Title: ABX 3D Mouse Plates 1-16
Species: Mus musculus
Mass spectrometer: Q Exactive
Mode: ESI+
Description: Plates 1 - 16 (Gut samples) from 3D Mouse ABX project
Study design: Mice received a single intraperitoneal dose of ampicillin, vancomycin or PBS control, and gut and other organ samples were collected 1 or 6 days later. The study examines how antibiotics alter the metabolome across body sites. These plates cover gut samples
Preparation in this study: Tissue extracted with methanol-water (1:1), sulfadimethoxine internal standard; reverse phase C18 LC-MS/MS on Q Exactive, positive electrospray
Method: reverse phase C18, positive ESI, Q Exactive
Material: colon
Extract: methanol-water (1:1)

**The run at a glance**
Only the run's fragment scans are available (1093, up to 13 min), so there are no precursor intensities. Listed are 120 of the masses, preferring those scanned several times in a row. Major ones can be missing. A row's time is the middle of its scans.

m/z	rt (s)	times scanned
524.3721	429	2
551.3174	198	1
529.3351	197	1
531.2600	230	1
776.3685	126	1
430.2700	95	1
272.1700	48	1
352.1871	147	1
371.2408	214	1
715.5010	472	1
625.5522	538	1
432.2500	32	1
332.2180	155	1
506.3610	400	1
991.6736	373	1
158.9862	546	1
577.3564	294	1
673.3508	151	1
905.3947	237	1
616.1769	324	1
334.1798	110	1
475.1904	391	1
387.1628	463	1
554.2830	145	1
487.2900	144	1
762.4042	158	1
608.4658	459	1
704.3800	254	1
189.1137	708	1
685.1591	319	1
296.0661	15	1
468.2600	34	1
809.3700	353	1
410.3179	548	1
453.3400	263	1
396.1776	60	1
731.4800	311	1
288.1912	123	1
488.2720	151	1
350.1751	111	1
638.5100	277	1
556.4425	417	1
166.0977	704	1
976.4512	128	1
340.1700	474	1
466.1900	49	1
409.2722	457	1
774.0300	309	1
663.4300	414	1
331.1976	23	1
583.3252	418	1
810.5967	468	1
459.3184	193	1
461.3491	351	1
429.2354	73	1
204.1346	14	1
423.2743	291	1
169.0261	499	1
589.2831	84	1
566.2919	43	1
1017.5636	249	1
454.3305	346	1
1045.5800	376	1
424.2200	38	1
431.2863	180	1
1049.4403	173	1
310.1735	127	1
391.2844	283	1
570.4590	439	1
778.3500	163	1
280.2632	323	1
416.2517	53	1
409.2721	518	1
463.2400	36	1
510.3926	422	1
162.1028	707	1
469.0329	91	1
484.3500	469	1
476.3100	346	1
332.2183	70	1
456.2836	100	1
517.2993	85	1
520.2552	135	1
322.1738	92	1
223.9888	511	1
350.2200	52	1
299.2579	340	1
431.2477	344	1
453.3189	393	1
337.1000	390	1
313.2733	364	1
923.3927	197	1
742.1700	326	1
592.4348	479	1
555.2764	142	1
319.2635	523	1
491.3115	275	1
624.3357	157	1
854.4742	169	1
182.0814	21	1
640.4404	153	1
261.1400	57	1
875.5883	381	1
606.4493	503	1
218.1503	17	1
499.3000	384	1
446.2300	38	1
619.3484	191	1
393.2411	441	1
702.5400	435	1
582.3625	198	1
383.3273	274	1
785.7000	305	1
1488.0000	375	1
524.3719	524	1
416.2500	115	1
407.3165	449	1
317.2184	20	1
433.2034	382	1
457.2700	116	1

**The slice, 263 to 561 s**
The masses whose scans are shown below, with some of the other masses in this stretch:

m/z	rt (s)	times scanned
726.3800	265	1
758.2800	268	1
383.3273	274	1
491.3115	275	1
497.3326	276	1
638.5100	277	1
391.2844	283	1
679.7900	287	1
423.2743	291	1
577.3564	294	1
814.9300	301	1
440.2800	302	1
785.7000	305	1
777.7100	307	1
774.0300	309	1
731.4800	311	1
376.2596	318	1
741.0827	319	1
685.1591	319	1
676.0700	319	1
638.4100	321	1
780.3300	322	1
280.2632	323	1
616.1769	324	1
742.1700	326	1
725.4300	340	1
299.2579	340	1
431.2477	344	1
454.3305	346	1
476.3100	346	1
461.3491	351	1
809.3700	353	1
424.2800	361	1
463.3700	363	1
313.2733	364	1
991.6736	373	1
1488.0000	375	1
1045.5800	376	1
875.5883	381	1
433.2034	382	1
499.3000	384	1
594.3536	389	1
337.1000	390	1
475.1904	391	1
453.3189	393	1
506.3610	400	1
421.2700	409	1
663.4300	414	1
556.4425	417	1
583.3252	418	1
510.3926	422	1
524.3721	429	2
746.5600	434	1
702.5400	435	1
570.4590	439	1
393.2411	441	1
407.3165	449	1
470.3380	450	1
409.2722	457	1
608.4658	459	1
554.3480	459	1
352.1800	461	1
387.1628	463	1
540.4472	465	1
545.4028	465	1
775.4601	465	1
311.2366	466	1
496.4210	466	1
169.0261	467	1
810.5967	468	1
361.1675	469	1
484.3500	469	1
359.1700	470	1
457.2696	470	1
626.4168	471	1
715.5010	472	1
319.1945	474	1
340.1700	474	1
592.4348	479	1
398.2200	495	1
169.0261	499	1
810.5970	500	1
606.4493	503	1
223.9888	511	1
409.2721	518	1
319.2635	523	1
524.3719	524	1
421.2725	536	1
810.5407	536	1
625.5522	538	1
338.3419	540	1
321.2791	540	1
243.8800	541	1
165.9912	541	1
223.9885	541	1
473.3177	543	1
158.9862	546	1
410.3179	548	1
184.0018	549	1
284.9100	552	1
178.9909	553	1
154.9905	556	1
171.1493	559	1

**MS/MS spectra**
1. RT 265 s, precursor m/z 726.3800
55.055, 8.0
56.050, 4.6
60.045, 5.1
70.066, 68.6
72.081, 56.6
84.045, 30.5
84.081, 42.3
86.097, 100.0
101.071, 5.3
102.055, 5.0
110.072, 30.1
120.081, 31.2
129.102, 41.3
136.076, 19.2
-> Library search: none. Formula: undetermined. Small ions: 136.076 C8H10NO+, 120.081 C8H10N+, 110.072 C5H8N3+, 101.071 C4H9N2O+, 86.097 C5H12N+, 84.081 C5H10N+, 84.045 C4H6NO+, 72.081 C4H10N+, 70.066 C4H8N+, 60.045 C2H6NO+, 55.055 C4H7+.

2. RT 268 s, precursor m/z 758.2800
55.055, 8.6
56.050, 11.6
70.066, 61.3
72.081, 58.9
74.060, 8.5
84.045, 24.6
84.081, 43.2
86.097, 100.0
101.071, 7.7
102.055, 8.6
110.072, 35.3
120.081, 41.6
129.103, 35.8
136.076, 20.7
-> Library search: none. Formula: undetermined. Small ions: 136.076 C8H10NO+, 120.081 C8H10N+, 110.072 C5H8N3+, 102.055 C4H8NO2+, 101.071 C4H9N2O+, 86.097 C5H12N+, 84.081 C5H10N+, 84.045 C4H6NO+, 74.060 C3H8NO+, 72.081 C4H10N+, 70.066 C4H8N+, 56.050 C3H6N+, 55.055 C4H7+.

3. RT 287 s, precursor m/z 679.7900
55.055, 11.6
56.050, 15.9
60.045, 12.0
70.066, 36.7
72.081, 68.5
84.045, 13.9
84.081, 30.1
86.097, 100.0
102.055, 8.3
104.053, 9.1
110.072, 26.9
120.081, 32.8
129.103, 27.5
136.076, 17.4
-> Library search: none. Formula: undetermined. Small ions: 136.076 C8H10NO+, 120.081 C8H10N+, 110.072 C5H8N3+, 102.055 C4H8NO2+, 86.097 C5H12N+, 84.081 C5H10N+, 84.045 C4H6NO+, 72.081 C4H10N+, 70.066 C4H8N+, 60.045 C2H6NO+, 56.050 C3H6N+, 55.055 C4H7+.

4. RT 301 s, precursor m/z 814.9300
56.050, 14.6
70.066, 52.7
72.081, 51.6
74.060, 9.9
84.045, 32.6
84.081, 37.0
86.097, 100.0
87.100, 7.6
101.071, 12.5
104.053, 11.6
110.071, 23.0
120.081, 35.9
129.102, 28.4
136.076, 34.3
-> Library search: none. Formula: undetermined. Small ions: 136.076 C8H10NO+, 120.081 C8H10N+, 110.071 C5H8N3+, 101.071 C4H9N2O+, 86.097 C5H12N+, 84.081 C5H10N+, 84.045 C4H6NO+, 74.060 C3H8NO+, 72.081 C4H10N+, 70.066 C4H8N+, 56.050 C3H6N+.

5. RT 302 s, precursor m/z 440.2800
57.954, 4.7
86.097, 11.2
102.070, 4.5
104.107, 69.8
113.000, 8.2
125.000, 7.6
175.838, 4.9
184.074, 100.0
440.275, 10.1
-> The ion is C20H43NO7P+. Estimated probability 1.00. Class: Glycerophospholipids.
Fragment ions: 440.275 = C20H43NO7P+ precursor; 184.074 = C5H15NO4P+; 125.000 = C2H6O4P+; 113.000 = CH6O4P+; 104.107 = C5H14NO+; 86.097 = C5H12N+

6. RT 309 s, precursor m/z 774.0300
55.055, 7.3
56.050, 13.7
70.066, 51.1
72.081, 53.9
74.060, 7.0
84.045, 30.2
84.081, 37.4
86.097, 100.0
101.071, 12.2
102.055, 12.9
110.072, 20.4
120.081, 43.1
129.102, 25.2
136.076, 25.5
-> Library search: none. Formula: undetermined. Small ions: 136.076 C8H10NO+, 120.081 C8H10N+, 110.072 C5H8N3+, 102.055 C4H8NO2+, 101.071 C4H9N2O+, 86.097 C5H12N+, 84.081 C5H10N+, 84.045 C4H6NO+, 74.060 C3H8NO+, 72.081 C4H10N+, 70.066 C4H8N+, 56.050 C3H6N+, 55.055 C4H7+.

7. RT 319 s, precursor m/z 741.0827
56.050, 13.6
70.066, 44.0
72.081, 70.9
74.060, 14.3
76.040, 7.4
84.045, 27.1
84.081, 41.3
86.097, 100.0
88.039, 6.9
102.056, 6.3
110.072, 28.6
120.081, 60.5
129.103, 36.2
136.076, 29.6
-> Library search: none. Formula: undetermined. Small ions: 136.076 C8H10NO+, 120.081 C8H10N+, 110.072 C5H8N3+, 102.056 C4H8NO2+, 88.039 C3H6NO2+, 86.097 C5H12N+, 84.081 C5H10N+, 84.045 C4H6NO+, 76.040 C2H6NO2+, 74.060 C3H8NO+, 72.081 C4H10N+, 70.066 C4H8N+, 56.050 C3H6N+.

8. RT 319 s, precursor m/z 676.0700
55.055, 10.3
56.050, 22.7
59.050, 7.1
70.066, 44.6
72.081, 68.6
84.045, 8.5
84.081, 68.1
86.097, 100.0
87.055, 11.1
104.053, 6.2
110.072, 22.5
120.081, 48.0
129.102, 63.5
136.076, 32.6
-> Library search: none. Formula: undetermined. Small ions: 136.076 C8H10NO+, 120.081 C8H10N+, 110.072 C5H8N3+, 87.055 C3H7N2O+, 86.097 C5H12N+, 84.081 C5H10N+, 84.045 C4H6NO+, 72.081 C4H10N+, 70.066 C4H8N+, 59.050 C3H7O+, 56.050 C3H6N+, 55.055 C4H7+.

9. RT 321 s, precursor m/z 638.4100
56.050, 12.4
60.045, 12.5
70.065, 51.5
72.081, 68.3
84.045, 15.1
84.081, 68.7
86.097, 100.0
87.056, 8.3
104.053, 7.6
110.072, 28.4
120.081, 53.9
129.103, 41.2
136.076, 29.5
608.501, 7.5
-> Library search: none. Formula: undetermined. Small ions: 136.076 C8H10NO+, 120.081 C8H10N+, 110.072 C5H8N3+, 87.056 C3H7N2O+, 86.097 C5H12N+, 84.081 C5H10N+, 84.045 C4H6NO+, 72.081 C4H10N+, 70.065 C4H8N+, 60.045 C2H6NO+, 56.050 C3H6N+.

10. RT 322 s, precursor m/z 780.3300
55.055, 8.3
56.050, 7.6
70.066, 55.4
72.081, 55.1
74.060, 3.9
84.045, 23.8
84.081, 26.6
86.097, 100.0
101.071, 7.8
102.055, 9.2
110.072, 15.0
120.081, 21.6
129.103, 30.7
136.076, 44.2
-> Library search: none. Formula: undetermined. Small ions: 136.076 C8H10NO+, 120.081 C8H10N+, 110.072 C5H8N3+, 102.055 C4H8NO2+, 101.071 C4H9N2O+, 86.097 C5H12N+, 84.081 C5H10N+, 84.045 C4H6NO+, 72.081 C4H10N+, 70.066 C4H8N+, 56.050 C3H6N+, 55.055 C4H7+.

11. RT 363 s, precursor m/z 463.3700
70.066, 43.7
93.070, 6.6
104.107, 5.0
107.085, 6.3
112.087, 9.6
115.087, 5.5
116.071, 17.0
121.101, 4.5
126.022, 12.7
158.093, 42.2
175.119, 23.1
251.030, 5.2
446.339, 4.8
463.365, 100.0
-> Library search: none. Formula: undetermined. Small ions: 158.093 C6H12N3O2+, 121.101 C9H13+, 116.071 C5H10NO2+, 115.087 C5H11N2O+, 112.087 C5H10N3+, 107.085 C8H11+, 104.107 C5H14NO+, 93.070 C7H9+, 70.066 C4H8N+.

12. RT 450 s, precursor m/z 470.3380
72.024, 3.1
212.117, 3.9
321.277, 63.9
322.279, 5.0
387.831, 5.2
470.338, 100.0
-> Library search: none. Ranked ion formulas (unconfirmed): C28H44N3O3+ 0.08.

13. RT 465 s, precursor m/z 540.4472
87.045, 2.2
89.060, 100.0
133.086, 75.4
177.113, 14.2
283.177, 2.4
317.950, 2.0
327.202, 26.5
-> [M+NH4]+ of C28H58O8; a weak lead is CCCCCCCCCCCCCCOCCOCCOCCOCCOCCOCCOCCO or something close to it. Estimated probability 0.61. Class: Organooxygen compounds.
Fragment ions: 327.202 = C14H31O8+

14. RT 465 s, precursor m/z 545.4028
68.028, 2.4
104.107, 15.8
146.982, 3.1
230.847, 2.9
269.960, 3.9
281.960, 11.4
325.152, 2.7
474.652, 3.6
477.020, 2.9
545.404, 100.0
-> Comes out with scan 13, and together they fit one molecule, C28H58O8, as [M+NH4]+ there and [M+Na]+ here. The ion is then C28H58NaO8+.

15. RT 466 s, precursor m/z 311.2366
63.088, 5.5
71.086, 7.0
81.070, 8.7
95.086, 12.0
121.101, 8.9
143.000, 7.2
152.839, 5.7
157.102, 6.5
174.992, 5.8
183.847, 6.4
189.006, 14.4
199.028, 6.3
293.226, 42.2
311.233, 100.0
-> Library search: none. Formula: undetermined. Precursor loses H2O to 293.226. Small ions: 157.102 C12H13+, 121.101 C9H13+, 95.086 C7H11+, 81.070 C6H9+, 71.086 C5H11+.

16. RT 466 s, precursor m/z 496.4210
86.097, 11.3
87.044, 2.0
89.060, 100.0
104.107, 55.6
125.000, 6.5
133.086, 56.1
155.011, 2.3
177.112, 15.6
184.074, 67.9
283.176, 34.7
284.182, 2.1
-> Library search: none. Formula: undetermined. Small ions: 133.086 C6H13O3+, 104.107 C5H14NO+, 89.060 C4H9O2+, 86.097 C5H12N+.

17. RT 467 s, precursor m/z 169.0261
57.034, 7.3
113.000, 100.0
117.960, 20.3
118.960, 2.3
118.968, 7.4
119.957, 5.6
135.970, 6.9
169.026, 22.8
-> Likely formula C4H9O5P ([M+H]+, ion C4H10O5P+). Estimated probability 0.84. Class: Organic phosphoric acids and derivatives. This scan alone may not settle the call.
Fragment ions: 169.026 = C4H10O5P+ precursor; 113.000 = CH6O4P+ (C3H4O lost); 57.034 = C3H5O+ (CH5O4P lost)
Structure candidates for C4H9O5P [M+H]+, most likely first: methyl oxiran-2-ylmethyl hydrogen phosphate, COP(=O)(O)OCC1CO1 12%; COP1(=O)OCC(O)CO1 3%; other 85%

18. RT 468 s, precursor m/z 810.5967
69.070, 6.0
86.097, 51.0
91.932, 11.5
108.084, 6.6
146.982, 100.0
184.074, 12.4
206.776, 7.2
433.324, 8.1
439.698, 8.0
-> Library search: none. Formula: undetermined. Small ions: 86.097 C5H12N+, 69.070 C5H9+.

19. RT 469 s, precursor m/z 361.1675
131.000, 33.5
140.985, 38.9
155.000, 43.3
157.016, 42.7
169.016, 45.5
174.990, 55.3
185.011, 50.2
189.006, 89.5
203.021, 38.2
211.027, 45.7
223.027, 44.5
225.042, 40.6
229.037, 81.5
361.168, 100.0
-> Reads as metal adduct ion. Estimated probability 0.87.

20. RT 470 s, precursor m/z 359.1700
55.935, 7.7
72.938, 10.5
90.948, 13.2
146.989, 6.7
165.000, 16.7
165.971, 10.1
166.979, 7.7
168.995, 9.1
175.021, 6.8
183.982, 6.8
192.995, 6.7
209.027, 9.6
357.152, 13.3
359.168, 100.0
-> Probably not a sample metabolite as such: iron adduct ion, FeC17H35O2S+. Estimated probability 0.68.

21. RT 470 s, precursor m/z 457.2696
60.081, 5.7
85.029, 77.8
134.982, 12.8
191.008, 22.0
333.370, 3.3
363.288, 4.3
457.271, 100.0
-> Ion formula probably C22H43NaO6P+. Estimated probability 0.53.
Fragment ions: 457.271 = C22H43NaO6P+ precursor; 363.288 = C21H40NaO3+ (CH3O3P lost); 191.008 = C4H9NaO5P+; 134.982 = CH5NaO4P+; 85.029 = C4H5O2+
Structure candidates for C22H43O6P [M+Na]+, most likely first: CCCCCCCCCCCCCCCCCC(=O)OCC1COP(=O)(OC)O1 (in silico) 10%; other 90%

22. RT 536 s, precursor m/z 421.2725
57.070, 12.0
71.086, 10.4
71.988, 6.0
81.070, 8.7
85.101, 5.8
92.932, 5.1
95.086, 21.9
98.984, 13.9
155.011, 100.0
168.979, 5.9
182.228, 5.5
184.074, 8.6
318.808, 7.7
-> Ion formula probably C21H42O6P+. Estimated probability 0.74.
Fragment ions: 155.011 = C3H8O5P+; 98.984 = H4O4P+; 95.086 = C7H11+; 85.101 = C6H13+; 81.070 = C6H9+; 71.086 = C5H11+; 57.070 = C4H9+
Structure candidates for C21H41O6P [M+H]+, most likely first: CPA(18:0/0:0), CCCCCCCCCCCCCCCCCC(=O)OCC1COP(=O)(O)O1 41%; other 59%

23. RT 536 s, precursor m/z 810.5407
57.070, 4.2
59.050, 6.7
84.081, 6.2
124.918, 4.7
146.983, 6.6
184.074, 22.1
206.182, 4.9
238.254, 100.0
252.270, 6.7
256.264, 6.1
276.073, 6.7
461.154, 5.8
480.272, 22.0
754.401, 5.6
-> Tentatively the lipid SHexCer 35:1;O3 (C41H79NO12S, [M+H]+). Estimated probability 0.70.
Fragment ions: 276.073 = C10H14NO8+; 256.264 = C16H34NO+; 252.270 = C17H34N+; 238.254 = C16H32N+; 84.081 = C5H10N+; 59.050 = C3H7O+; 57.070 = C4H9+

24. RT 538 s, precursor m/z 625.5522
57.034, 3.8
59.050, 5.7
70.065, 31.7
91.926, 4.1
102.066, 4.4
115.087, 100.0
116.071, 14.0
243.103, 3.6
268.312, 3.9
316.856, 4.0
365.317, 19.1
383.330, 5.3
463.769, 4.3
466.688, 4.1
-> Likely formula C37H72N2O5 ([M+H]+, ion C37H73N2O5+). Estimated probability 0.97. Class: Carboxylic acids and derivatives.
Fragment ions: 365.317 = C22H41N2O2+; 116.071 = C5H10NO2+; 115.087 = C5H11N2O+; 70.065 = C4H8N+; 59.050 = C3H7O+
Structure candidates for C37H72N2O5 [M+H]+, most likely first: Ornithine-containing lipid, CC(C)CCCCCCCCCCCC(=O)OC(CCCCCCCCCCCC(C)C)CC(=O)NC(CCCN)C(=O)O 19%; CCCCCCCCCCCCCCC(CC(=O)NC(CCCN)C(=O)O)OC(=O)CCCCCCCCCCCC(C)C (in silico) 5%; other 76%

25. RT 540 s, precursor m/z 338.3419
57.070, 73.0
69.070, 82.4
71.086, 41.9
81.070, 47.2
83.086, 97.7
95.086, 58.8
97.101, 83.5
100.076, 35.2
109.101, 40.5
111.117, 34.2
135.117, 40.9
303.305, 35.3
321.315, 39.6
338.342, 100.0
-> Likely formula C22H43NO ([M+H]+, ion C22H44NO+). Estimated probability 0.95. Class: Fatty Acyls.
Fragment ions: 338.342 = C22H44NO+ precursor; 321.315 = C22H41O+ (NH3 lost); 303.305 = C22H39+ (H2O + NH3 lost); 135.117 = C10H15+; 111.117 = C8H15+; 109.101 = C8H13+; 100.076 = C5H10NO+; 97.101 = C7H13+; 95.086 = C7H11+; 83.086 = C6H11+; 81.070 = C6H9+; 71.086 = C5H11+; 69.070 = C5H9+; 57.070 = C4H9+

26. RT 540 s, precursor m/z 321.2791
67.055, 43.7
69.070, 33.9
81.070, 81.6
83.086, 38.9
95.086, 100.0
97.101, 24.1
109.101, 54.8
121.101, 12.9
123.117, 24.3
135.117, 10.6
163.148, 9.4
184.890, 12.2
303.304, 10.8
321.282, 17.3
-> Tentatively the lipid FA 20:2;O methyl ester (C21H38O3, [M+H-H2O]+). Estimated probability 0.84.
Fragment ions: 321.282 = C21H37O2+ precursor; 163.148 = C12H19+ (C9H18O2 lost); 135.117 = C10H15+ (C11H22O2 lost); 123.117 = C9H15+ (C12H22O2 lost); 121.101 = C9H13+; 109.101 = C8H13+; 97.101 = C7H13+; 95.086 = C7H11+; 83.086 = C6H11+; 81.070 = C6H9+; 69.070 = C5H9+; 67.055 = C5H7+

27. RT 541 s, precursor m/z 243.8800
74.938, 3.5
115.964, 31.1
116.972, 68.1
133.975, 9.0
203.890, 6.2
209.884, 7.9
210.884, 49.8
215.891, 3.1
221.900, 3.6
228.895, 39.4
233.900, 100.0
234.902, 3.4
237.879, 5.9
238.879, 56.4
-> Reads as inorganic or metal-containing ion. Estimated probability 0.80.

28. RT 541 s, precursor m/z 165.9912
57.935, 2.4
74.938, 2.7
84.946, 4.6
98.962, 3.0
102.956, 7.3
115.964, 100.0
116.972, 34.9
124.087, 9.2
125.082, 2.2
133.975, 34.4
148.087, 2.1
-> Reads as inorganic or metal-containing ion. Estimated probability 0.80.

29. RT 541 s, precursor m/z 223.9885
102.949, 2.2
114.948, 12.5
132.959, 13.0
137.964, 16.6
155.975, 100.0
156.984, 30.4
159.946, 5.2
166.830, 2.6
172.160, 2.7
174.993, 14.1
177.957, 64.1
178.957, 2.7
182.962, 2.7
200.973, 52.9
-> Reads as inorganic or metal-containing ion. Estimated probability 0.80.

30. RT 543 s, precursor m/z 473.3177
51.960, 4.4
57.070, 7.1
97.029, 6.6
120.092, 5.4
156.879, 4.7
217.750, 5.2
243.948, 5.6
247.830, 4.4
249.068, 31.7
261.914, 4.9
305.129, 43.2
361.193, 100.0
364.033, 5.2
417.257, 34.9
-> Likely formula C29H45O3P ([M+H]+, ion C29H46O3P+). Estimated probability 0.90. Class: Benzene and substituted derivatives.
Fragment ions: 417.257 = C25H38O3P+ (C4H8 lost); 361.193 = C21H30O3P+ (C8H16 lost); 249.068 = C13H14O3P+; 57.070 = C4H9+
Structure candidates for C29H45O3P [M+H]+, most likely first: CC(C)(C)c1ccc(OP(C)(=O)Oc2ccc(C(C)(C)C)cc2C(C)(C)C)c(C(C)(C)C)c1 25%; bis(2,4-ditert-butylphenyl) methyl phosphite, COP(Oc1ccc(C(C)(C)C)cc1C(C)(C)C)Oc1ccc(C(C)(C)C)cc1C(C)(C)C 14%; Cc1cc(C(C)(C)C)c(OP(O)Oc2ccc(C(C)(C)C)cc2C(C)(C)C)c(C(C)(C)C)c1 11%; other 50%

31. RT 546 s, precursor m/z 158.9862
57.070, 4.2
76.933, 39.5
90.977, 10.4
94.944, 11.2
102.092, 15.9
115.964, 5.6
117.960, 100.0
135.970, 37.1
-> Reads as inorganic or metal-containing ion. Estimated probability 0.80.

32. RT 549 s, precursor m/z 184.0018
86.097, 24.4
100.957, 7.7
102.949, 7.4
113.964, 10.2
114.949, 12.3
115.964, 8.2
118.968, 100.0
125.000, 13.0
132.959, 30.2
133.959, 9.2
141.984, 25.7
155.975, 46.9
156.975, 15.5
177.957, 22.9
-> Reads as inorganic or metal-containing ion. Estimated probability 0.80.

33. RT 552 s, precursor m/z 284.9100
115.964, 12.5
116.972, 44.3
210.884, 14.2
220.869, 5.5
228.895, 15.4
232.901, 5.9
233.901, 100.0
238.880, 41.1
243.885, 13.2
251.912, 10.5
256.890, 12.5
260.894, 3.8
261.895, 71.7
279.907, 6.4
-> Reads as inorganic or metal-containing ion. Estimated probability 0.80.

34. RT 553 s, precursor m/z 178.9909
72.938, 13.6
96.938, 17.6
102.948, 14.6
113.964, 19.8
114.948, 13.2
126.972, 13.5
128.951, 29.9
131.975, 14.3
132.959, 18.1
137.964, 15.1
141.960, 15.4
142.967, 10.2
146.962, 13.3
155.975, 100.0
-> Reads as inorganic or metal-containing ion. Estimated probability 0.80.

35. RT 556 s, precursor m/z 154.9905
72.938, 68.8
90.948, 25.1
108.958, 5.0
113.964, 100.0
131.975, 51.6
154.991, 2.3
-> Reads as inorganic or metal-containing ion. Estimated probability 0.80.

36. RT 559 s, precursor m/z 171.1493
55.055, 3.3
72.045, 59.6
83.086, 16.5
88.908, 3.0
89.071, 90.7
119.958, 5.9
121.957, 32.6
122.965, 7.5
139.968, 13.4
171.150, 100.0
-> Likely formula C9H18N2O ([M+H]+, ion C9H19N2O+). Estimated probability 0.85.
Fragment ions: 171.150 = C9H19N2O+ precursor; 89.071 = C3H9N2O+ (C6H10 lost); 83.086 = C6H11+ (C3H8N2O lost); 72.045 = C3H6NO+ (C6H13N lost)
Structure candidates for C9H18N2O [M+H]+, most likely first: 3-Cyclohexyl-1,1-dimethylurea, CN(C)C(=O)NC1CCCCC1 24%; other 76%

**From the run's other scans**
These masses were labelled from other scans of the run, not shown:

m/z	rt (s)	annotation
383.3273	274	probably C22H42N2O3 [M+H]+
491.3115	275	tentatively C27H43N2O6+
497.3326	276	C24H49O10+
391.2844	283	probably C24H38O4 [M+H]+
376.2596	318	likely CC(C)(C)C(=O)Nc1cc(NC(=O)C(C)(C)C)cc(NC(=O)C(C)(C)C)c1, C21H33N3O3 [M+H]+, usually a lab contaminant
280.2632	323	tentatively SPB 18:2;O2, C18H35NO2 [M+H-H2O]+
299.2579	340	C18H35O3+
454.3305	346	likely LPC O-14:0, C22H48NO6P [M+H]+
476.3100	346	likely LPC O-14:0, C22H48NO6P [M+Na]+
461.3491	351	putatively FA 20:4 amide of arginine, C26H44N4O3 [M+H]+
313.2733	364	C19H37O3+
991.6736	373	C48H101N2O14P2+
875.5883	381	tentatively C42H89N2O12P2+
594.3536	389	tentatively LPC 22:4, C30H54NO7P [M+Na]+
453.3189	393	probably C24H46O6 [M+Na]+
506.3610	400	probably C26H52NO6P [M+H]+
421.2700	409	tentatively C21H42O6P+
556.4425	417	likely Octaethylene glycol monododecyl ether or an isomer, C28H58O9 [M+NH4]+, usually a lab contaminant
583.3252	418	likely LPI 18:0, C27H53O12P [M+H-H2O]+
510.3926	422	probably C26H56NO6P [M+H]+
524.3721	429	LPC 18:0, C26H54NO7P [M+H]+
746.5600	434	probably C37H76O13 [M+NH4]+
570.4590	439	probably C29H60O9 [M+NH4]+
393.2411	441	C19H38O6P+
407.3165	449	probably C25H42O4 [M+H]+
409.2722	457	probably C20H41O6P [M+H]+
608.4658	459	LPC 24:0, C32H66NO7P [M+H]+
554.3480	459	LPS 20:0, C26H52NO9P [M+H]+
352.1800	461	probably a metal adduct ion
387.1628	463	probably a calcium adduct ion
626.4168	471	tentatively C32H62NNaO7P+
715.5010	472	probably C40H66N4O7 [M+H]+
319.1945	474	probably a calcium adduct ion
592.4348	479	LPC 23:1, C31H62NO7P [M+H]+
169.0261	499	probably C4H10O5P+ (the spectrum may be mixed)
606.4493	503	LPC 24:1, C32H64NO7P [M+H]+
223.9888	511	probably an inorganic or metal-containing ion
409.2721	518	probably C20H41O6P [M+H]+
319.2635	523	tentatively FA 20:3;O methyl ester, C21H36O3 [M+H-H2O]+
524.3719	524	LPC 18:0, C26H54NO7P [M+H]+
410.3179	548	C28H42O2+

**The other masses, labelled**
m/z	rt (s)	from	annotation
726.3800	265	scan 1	unlabelled
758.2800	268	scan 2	unlabelled
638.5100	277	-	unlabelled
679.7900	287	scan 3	unlabelled
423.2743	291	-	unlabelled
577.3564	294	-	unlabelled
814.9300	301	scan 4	unlabelled
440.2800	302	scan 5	C20H43NO7P+
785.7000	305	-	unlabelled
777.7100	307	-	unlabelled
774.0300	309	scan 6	unlabelled
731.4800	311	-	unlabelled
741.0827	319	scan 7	unlabelled
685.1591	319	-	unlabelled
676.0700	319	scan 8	unlabelled
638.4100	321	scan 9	unlabelled
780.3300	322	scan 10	unlabelled
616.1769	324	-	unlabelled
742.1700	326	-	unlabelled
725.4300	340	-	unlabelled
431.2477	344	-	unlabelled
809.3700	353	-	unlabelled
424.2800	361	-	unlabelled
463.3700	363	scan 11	unlabelled
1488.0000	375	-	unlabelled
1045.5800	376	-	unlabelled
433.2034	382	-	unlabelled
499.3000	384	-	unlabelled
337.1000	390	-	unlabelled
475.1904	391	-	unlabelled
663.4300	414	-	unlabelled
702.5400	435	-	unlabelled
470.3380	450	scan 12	unlabelled
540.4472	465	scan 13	tentatively CCCCCCCCCCCCCCOCCOCCOCCOCCOCCOCCOCCO or an isomer, C28H58O8 [M+NH4]+, usually a lab contaminant
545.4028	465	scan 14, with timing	probably [M+Na]+ of the molecule that gives 540.4472 (tentatively CCCCCCCCCCCCCCOCCOCCOCCOCCOCCOCCOCCO or an isomer), usually a lab contaminant
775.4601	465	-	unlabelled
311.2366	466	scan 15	unlabelled
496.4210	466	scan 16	unlabelled
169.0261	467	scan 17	probably C4H9O5P [M+H]+
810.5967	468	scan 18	unlabelled
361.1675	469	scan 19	probably a metal adduct ion
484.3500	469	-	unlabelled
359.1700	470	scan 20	probably an iron adduct ion
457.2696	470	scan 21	tentatively C22H43NaO6P+
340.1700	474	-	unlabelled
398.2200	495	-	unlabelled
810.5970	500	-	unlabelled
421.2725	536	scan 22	tentatively C21H42O6P+
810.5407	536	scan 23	tentatively SHexCer 35:1;O3, C41H79NO12S [M+H]+
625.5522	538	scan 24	probably C37H72N2O5 [M+H]+
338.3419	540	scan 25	probably C22H43NO [M+H]+
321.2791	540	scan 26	tentatively FA 20:2;O methyl ester, C21H38O3 [M+H-H2O]+
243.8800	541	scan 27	probably an inorganic or metal-containing ion
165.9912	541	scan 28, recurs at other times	probably an inorganic or metal-containing ion (perhaps background, or a peak's tail)
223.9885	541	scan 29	probably an inorganic or metal-containing ion
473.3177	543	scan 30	probably C29H45O3P [M+H]+
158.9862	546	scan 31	probably an inorganic or metal-containing ion
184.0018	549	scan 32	probably an inorganic or metal-containing ion
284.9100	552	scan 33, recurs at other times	probably an inorganic or metal-containing ion (perhaps background, or a peak's tail)
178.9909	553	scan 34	probably an inorganic or metal-containing ion
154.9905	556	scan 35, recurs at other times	probably an inorganic or metal-containing ion (perhaps background, or a peak's tail)
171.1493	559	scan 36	probably C9H18N2O [M+H]+

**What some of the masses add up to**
- At 465 s, 2 masses probably come from one molecule, tentatively CCCCCCCCCCCCCCOCCOCCOCCOCCOCCOCCOCCO or an isomer (C28H58O8), usually a lab contaminant: 540.4472 [M+NH4]+ and 545.4028 [M+Na]+.